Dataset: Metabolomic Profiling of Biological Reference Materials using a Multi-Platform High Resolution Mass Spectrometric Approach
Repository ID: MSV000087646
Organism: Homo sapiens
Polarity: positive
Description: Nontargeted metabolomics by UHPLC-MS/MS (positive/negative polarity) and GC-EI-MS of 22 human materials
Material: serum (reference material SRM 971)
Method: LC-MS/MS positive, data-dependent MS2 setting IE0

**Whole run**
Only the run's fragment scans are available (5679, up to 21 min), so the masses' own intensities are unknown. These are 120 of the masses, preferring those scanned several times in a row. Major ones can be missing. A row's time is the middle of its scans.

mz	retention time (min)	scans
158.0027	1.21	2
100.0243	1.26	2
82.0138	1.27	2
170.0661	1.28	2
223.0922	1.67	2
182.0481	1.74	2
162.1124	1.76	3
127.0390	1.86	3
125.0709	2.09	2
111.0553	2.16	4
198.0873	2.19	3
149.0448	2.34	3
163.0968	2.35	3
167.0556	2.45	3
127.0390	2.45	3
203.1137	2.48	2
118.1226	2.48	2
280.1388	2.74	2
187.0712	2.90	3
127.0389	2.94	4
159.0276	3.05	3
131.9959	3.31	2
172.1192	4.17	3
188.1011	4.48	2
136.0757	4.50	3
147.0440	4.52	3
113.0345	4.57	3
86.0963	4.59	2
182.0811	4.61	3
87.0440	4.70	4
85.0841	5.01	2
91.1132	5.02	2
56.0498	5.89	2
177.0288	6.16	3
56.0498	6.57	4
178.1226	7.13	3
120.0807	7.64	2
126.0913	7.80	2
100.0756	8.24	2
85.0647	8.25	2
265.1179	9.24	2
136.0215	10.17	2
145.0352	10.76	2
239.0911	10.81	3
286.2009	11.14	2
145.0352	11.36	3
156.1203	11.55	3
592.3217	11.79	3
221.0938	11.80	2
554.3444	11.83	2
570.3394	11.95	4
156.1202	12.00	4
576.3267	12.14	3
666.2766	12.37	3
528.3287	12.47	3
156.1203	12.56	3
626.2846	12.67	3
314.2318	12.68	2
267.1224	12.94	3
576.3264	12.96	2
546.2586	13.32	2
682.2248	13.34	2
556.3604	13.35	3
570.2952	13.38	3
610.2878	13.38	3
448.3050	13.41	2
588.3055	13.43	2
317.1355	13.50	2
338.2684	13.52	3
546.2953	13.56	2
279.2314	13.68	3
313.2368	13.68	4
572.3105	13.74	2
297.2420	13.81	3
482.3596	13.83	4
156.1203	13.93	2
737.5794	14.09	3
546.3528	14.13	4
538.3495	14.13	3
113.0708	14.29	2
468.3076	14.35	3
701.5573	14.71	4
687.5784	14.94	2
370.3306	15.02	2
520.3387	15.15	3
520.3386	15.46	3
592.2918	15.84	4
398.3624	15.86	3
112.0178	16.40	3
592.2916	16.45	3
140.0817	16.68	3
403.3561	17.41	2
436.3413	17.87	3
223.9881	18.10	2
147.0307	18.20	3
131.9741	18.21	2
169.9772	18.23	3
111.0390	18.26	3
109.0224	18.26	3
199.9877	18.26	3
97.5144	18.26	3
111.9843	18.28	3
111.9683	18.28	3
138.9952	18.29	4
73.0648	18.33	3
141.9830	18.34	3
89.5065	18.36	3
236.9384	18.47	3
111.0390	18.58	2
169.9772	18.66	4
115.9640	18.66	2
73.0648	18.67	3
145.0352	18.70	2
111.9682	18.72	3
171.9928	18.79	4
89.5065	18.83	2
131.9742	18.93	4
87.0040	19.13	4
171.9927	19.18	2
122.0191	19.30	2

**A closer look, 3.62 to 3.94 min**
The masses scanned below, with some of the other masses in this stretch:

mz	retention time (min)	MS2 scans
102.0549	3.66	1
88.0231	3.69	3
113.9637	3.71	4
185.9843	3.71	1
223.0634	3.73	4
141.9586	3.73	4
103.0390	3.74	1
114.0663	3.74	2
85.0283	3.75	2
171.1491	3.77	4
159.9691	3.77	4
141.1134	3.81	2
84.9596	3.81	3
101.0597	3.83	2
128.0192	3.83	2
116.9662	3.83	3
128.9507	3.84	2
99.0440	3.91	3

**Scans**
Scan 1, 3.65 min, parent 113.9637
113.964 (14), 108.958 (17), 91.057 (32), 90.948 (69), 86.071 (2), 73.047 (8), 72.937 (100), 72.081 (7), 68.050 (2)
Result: Probably not a sample metabolite as such: iron adduct ion, FeC2H4NO+.

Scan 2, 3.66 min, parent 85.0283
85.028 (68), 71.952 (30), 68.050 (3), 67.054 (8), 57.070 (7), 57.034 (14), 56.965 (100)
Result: Ion C4H5O2+, likely [M+H]+ of C4H4O2; structure open.

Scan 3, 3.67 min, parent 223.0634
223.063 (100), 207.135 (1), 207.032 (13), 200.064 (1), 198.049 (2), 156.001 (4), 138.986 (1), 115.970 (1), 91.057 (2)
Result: Likely siloxane background ion.

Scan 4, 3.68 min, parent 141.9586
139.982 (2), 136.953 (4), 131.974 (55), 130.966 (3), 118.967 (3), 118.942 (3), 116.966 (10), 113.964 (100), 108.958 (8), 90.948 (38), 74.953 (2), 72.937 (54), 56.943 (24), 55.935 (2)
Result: Likely inorganic or metal-containing ion.

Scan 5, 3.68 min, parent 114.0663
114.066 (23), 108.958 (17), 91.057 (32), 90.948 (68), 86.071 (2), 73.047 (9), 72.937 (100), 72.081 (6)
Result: The ion is C4H8N3O+. This scan alone may not settle the call. Some main peaks are unassigned, so the spectrum may be mixed.

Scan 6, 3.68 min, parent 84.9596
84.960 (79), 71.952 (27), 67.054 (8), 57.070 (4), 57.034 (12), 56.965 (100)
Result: Precursor loses CO to 56.965. No formula scored well. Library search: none.

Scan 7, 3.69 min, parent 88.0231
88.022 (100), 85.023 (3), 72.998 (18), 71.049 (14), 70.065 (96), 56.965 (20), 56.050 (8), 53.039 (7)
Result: Low-mass fragments fit 56.050 C3H6N+. No formula scored well. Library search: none.

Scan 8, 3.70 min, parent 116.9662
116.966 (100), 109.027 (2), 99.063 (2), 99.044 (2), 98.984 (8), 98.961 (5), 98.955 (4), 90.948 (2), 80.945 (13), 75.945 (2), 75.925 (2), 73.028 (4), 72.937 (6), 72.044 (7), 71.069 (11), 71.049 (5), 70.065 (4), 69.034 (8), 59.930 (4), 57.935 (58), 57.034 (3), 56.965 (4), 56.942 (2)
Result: Likely inorganic or metal-containing ion.

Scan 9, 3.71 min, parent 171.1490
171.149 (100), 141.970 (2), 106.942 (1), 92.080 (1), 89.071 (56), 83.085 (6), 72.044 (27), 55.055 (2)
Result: Ion C9H19N2O+, likely [M+H]+ of C9H18N2O; structure open.
Peaks: 72.044: C3H6NO+ (C6H13N lost) | 83.085: C6H11+ (C3H8N2O lost) | 89.071: C3H9N2O+ (C6H10 lost) | 171.149: precursor
Ranked candidates for C9H18N2O [M+H]+: 28% 3-Cyclohexyl-1,1-dimethylurea, CN(C)C(=O)NC1CCCCC1 | 72% none of these

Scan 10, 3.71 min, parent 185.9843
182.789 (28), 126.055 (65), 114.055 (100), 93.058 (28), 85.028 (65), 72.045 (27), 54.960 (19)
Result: Probably not a sample metabolite as such: iron adduct ion, FeC5H8NO3+. This scan alone may not settle the call.

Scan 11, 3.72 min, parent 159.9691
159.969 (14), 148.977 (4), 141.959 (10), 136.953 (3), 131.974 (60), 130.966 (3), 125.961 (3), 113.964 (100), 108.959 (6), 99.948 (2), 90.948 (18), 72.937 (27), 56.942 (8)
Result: Likely inorganic or metal-containing ion.

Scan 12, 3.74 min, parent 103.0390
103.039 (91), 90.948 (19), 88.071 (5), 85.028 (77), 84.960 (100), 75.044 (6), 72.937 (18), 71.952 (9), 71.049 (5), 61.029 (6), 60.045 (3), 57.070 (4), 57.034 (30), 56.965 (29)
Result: Ion C4H7O3+, likely [M+H]+ of C4H6O3; structure open.

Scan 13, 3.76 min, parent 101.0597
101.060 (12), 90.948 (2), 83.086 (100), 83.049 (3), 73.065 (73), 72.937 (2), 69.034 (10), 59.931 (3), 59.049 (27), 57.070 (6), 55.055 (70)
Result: Ion C5H9O2+, likely [M+H]+ of C5H8O2; structure open.
Peaks: 55.055: C4H7+ (CH2O2 lost) | 57.070: C4H9+ (CO2 lost) | 59.049: C3H7O+ (C2H2O lost) | 69.034: C4H5O+ (CH4O lost) | 73.065: C4H9O+ (CO lost) | 101.060: precursor
Ranked candidates for C5H8O2 [M+H]+: 26% Methyl methacrylate, C=C(C)C(=O)OC | 5% Tiglic acid, CC=C(C)C(=O)O | 69% none of these

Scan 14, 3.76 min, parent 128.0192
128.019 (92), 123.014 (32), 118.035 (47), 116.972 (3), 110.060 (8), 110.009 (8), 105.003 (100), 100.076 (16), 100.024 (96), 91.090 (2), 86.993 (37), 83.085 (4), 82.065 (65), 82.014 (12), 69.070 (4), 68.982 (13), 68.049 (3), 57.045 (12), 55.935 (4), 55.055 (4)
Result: Probably not a sample metabolite as such: magnesium adduct ion, MgC3H6NO3+.

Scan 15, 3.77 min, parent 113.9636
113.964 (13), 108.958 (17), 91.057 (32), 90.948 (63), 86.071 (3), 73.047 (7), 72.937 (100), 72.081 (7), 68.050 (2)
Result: Probably not a sample metabolite as such: iron adduct ion, FeC2H4NO+.

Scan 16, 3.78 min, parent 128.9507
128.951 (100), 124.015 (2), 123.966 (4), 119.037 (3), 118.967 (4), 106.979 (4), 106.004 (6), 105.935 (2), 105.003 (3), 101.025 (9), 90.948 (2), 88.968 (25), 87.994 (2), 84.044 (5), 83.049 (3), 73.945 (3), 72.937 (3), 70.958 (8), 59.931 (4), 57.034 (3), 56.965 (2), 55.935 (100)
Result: Likely inorganic or metal-containing ion.

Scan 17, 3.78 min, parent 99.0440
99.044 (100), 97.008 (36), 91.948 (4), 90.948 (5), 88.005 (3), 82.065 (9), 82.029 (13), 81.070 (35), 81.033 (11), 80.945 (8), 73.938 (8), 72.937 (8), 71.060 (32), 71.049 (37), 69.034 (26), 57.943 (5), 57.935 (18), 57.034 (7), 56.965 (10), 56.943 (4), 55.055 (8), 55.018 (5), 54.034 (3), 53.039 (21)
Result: The ion is C5H7O2+.

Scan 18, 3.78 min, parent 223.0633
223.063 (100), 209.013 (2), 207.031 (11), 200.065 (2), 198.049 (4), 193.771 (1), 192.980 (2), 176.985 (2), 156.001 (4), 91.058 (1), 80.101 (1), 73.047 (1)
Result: Likely siloxane background ion.

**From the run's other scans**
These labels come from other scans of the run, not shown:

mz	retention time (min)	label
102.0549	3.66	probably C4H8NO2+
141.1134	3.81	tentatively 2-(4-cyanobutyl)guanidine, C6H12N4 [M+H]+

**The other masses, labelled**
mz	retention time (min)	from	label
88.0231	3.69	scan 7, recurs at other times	no label (perhaps background, or a peak's tail)
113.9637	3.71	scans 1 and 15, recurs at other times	probably an iron adduct ion (perhaps background, or a peak's tail)
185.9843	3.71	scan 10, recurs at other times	probably an iron adduct ion (perhaps background, or a peak's tail)
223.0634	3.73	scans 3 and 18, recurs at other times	probably a siloxane background ion (perhaps background, or a peak's tail)
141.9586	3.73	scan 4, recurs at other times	probably an inorganic or metal-containing ion (perhaps background, or a peak's tail)
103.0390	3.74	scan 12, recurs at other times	probably C4H6O3 [M+H]+ (perhaps background, or a peak's tail)
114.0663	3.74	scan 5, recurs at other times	probably C4H8N3O+ (the spectrum may be mixed) (perhaps background, or a peak's tail)
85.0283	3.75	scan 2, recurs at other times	probably C4H4O2 [M+H]+ (perhaps background, or a peak's tail)
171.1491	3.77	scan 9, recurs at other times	probably C9H18N2O [M+H]+ (perhaps background, or a peak's tail)
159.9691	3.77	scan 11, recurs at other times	probably an inorganic or metal-containing ion (perhaps background, or a peak's tail)
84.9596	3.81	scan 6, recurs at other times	no label (perhaps background, or a peak's tail)
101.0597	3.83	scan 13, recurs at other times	probably C5H8O2 [M+H]+ (perhaps background, or a peak's tail)
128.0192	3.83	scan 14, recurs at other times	probably a magnesium adduct ion (perhaps background, or a peak's tail)
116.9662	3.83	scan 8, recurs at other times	probably an inorganic or metal-containing ion (perhaps background, or a peak's tail)
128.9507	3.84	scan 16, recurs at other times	probably an inorganic or metal-containing ion (perhaps background, or a peak's tail)
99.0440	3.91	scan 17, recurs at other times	probably C5H7O2+ (perhaps background, or a peak's tail)